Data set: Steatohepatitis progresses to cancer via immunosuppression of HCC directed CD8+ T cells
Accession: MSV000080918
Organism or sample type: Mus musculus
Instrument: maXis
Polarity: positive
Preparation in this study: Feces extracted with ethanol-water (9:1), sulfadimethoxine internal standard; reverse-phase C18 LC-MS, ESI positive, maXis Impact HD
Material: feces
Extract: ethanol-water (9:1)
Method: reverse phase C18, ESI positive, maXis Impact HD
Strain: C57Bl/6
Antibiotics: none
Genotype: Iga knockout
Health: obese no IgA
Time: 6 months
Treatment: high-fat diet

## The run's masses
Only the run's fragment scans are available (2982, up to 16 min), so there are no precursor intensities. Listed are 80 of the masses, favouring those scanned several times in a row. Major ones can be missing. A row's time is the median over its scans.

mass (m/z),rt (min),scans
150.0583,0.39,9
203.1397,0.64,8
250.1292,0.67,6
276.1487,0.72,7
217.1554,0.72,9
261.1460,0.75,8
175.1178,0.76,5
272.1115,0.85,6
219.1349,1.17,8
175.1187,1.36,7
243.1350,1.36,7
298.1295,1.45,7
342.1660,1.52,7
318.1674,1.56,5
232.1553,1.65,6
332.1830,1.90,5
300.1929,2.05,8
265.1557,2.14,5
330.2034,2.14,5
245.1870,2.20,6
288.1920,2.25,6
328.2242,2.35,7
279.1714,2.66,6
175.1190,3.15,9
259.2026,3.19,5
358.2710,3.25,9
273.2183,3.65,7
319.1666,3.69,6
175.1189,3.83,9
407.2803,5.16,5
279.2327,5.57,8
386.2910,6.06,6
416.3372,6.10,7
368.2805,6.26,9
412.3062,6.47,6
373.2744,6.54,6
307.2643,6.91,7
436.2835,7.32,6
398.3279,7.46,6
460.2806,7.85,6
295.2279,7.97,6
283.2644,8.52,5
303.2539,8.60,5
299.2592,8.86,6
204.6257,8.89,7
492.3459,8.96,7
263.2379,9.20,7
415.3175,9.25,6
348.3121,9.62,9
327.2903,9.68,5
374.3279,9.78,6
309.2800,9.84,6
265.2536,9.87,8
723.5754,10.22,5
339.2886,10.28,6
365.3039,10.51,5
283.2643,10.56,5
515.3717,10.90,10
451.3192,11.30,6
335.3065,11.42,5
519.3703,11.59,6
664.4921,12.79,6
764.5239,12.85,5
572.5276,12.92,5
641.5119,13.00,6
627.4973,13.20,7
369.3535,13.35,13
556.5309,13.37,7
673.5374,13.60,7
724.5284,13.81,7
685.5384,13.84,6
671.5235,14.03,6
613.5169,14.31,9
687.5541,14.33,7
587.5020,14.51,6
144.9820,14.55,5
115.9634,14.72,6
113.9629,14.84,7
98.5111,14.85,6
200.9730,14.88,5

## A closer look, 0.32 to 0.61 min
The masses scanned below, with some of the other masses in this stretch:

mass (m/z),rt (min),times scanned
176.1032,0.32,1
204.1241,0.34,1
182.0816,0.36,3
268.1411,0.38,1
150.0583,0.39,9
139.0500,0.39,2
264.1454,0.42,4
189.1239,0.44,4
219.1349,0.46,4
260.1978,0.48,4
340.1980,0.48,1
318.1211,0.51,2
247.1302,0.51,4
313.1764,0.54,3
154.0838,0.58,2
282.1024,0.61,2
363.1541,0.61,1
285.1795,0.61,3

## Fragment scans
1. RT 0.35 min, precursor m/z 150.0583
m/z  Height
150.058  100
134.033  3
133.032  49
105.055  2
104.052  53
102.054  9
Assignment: [M+H]+ of C5H11NO2S: Methionine, CSCCC(N)C(=O)O. Class: Carboxylic acids and derivatives.
Chance of each structure for C5H11NO2S [M+H]+:
Methionine, CSCCC(N)C(=O)O, p=0.91
not listed, p=0.09
Peak formulas, by exact mass:
m/z 150.058 C5H12NO2S+ precursor
m/z 133.032 C5H9O2S+
m/z 104.052 C4H10NS+
m/z 102.054 C4H8NO2+

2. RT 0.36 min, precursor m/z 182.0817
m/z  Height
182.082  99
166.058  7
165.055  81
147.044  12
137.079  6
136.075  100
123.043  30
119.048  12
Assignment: C9H11NO3, seen as [M+H]+. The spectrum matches Tyrosine, NC(Cc1ccc(O)cc1)C(=O)O (MSI level 2). Class: Carboxylic acids and derivatives.
Peak formulas, by exact mass:
m/z 182.082 C9H12NO3+ precursor
m/z 165.055 C9H9O3+
m/z 147.044 C9H7O2+
m/z 136.075 C8H10NO+
m/z 123.043 C7H7O2+
m/z 119.048 C8H7O+

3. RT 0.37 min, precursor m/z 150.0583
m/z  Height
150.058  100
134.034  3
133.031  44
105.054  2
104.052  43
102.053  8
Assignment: [M+H]+ of C5H11NO2S: Methionine, CSCCC(N)C(=O)O. Class: Carboxylic acids and derivatives.
Chance of each structure for C5H11NO2S [M+H]+:
Methionine, CSCCC(N)C(=O)O, p=0.91
not listed, p=0.09
Peak formulas, by exact mass:
m/z 150.058 C5H12NO2S+ precursor
m/z 133.031 C5H9O2S+
m/z 104.052 C4H10NS+

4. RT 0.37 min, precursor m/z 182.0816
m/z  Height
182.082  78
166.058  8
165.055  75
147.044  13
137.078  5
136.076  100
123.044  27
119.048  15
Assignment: Putatively Tyrosine (C9H11NO3, [M+H]+): NC(Cc1ccc(O)cc1)C(=O)O. Class: Organic acids and derivatives > Carboxylic acids and derivatives.
Peak formulas, by exact mass:
m/z 182.082 C9H12NO3+ precursor
m/z 165.055 C9H9O3+
m/z 147.044 C9H7O2+
m/z 136.076 C8H10NO+
m/z 123.044 C7H7O2+
m/z 119.048 C8H7O+

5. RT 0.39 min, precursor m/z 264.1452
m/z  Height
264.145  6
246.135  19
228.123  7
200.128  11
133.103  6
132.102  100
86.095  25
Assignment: C11H22NO6+; most likely C11H21NO6 as [M+H]+. No structure assigned. Class: Carboxylic acids and derivatives.
Chance of each structure for C11H21NO6 [M+H]+:
CC(C)CC(NCC(=O)C(O)C(O)CO)C(=O)O, p=0.08
CC(C)CC(NC1OC(CO)C(O)C1O)C(=O)O (in silico), p=0.03
CC(C)CC(NC(=O)CC(O)C(O)CO)C(=O)O (in silico), p=0.03
not listed, p=0.86
Peak formulas, by exact mass:
m/z 264.145 C11H22NO6+ precursor
m/z 228.123 C11H18NO4+
m/z 200.128 C10H18NO3+
m/z 132.102 C6H14NO2+

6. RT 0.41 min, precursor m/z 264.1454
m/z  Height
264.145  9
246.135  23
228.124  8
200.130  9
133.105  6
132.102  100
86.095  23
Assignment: C11H22NO6+; most likely C11H21NO6 as [M+H]+. No structure assigned. Class: Carboxylic acids and derivatives.
Chance of each structure for C11H21NO6 [M+H]+:
CC(C)CC(NCC(=O)C(O)C(O)CO)C(=O)O, p=0.08
CC(C)CC(NC1OC(CO)C(O)C1O)C(=O)O (in silico), p=0.03
CC(C)CC(NC(=O)CC(O)C(O)CO)C(=O)O (in silico), p=0.03
not listed, p=0.86
Peak formulas, by exact mass:
m/z 264.145 C11H22NO6+ precursor
m/z 246.135 C11H20NO5+
m/z 228.124 C11H18NO4+
m/z 132.102 C6H14NO2+

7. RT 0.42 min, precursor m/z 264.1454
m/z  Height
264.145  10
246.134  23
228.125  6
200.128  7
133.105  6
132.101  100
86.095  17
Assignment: C11H22NO6+; most likely C11H21NO6 as [M+H]+. No structure assigned. Class: Carboxylic acids and derivatives.
Chance of each structure for C11H21NO6 [M+H]+:
CC(C)CC(NCC(=O)C(O)C(O)CO)C(=O)O, p=0.08
CC(C)CC(NC1OC(CO)C(O)C1O)C(=O)O (in silico), p=0.03
CC(C)CC(NC(=O)CC(O)C(O)CO)C(=O)O (in silico), p=0.03
not listed, p=0.86
Peak formulas, by exact mass:
m/z 264.145 C11H22NO6+ precursor
m/z 246.134 C11H20NO5+
m/z 200.128 C10H18NO3+
m/z 132.101 C6H14NO2+

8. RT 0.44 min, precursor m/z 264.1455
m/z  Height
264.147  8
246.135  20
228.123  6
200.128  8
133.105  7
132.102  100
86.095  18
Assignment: C11H22NO6+; most likely C11H21NO6 as [M+H]+. No structure assigned. Class: Carboxylic acids and derivatives.
Chance of each structure for C11H21NO6 [M+H]+:
CC(C)CC(NCC(=O)C(O)C(O)CO)C(=O)O, p=0.08
CC(C)CC(NC1OC(CO)C(O)C1O)C(=O)O (in silico), p=0.03
CC(C)CC(NC(=O)CC(O)C(O)CO)C(=O)O (in silico), p=0.03
not listed, p=0.86
Peak formulas, by exact mass:
m/z 246.135 C11H20NO5+
m/z 228.123 C11H18NO4+
m/z 200.128 C10H18NO3+
m/z 132.102 C6H14NO2+

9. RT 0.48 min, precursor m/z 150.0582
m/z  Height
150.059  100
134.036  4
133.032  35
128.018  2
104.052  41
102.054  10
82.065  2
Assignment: [M+H]+ of C5H11NO2S: Methionine, CSCCC(N)C(=O)O. Class: Carboxylic acids and derivatives.
Chance of each structure for C5H11NO2S [M+H]+:
Methionine, CSCCC(N)C(=O)O, p=0.91
not listed, p=0.09
Peak formulas, by exact mass:
m/z 150.059 C5H12NO2S+ precursor
m/z 133.032 C5H9O2S+
m/z 104.052 C4H10NS+
m/z 82.065 C5H8N+

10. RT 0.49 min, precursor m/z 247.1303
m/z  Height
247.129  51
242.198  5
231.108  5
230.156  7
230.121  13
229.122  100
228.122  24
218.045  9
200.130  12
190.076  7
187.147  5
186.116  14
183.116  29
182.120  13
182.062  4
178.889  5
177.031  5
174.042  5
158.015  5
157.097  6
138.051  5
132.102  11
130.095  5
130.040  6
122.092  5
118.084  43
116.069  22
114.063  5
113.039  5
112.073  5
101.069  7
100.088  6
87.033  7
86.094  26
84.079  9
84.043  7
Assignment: The ion is C10H19N2O5+. A better scan would help confirm this.

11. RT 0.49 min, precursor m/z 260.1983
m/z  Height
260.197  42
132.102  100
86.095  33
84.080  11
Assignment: [M+H]+ of C12H25N3O3; a weak lead is H-Lys-Leu-OH, CC(C)CC(NC(=O)C(N)CCCCN)C(=O)O or something close to it. Class: Carboxylic acids and derivatives. A better scan would help confirm this.
Peak formulas, by exact mass:
m/z 260.197 C12H26N3O3+ precursor
m/z 132.102 C6H14NO2+
m/z 84.080 C5H10N+

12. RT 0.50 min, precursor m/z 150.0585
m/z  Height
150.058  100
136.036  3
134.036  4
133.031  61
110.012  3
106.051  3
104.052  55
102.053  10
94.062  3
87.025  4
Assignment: Likely Methionine, CSCCC(N)C(=O)O (C5H11NO2S, [M+H]+). Class: Carboxylic acids and derivatives. A better scan would help confirm this.
Chance of each structure for C5H11NO2S [M+H]+:
Methionine, CSCCC(N)C(=O)O, p=0.81
not listed, p=0.19
Peak formulas, by exact mass:
m/z 150.058 C5H12NO2S+ precursor
m/z 133.031 C5H9O2S+
m/z 104.052 C4H10NS+

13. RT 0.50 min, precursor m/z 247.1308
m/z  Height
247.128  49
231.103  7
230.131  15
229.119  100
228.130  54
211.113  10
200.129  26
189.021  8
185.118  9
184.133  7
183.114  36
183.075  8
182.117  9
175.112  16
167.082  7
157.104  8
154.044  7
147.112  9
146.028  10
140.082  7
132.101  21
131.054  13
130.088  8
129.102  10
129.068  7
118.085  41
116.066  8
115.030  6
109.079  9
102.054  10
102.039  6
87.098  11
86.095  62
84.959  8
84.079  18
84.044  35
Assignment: Tentative composition C10H19N2O5+. A better scan would help confirm this.

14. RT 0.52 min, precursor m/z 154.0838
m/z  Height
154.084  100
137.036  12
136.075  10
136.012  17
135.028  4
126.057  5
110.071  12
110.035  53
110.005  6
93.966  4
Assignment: Tentative composition C6H13NNaO2+. A better scan would help confirm this.

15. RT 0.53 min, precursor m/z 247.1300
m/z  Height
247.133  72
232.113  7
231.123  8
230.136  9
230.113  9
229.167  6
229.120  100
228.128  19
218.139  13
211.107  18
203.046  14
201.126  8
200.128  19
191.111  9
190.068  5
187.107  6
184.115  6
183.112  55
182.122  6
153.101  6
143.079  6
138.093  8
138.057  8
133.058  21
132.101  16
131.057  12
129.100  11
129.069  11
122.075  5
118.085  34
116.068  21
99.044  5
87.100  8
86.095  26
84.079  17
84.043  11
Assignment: Losses from the precursor: 2 H2O to 211.107, CH2O2 + H2O to 183.112. Small ions: 86.095 C5H12N+. Possible markers: 86.095 (leucine or isoleucine immonium).

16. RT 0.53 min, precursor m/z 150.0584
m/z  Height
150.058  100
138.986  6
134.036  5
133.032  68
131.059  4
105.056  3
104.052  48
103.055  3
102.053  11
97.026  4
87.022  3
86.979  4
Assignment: The ion is C5H12NO2S+. Class: Carboxylic acids and derivatives. A better scan would help confirm this.
Peak formulas, by exact mass:
m/z 150.058 C5H12NO2S+ precursor
m/z 133.032 C5H9O2S+

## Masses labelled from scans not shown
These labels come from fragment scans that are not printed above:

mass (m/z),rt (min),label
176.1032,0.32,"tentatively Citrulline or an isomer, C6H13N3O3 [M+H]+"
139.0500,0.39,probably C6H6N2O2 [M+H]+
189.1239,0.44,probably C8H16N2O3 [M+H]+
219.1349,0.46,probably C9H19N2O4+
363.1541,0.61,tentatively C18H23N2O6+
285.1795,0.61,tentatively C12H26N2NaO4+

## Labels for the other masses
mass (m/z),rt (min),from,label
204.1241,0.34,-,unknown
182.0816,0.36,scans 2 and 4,"putatively Tyrosine, C9H11NO3 [M+H]+"
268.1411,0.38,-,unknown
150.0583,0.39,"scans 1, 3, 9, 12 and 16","Methionine, C5H11NO2S [M+H]+"
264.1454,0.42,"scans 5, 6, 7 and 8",probably C11H21NO6 [M+H]+
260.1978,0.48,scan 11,"tentatively H-Lys-Leu-OH or an isomer, C12H25N3O3 [M+H]+"
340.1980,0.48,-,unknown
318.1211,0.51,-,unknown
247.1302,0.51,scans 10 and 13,probably C10H19N2O5+
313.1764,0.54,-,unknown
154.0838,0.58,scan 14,tentatively C6H13NNaO2+
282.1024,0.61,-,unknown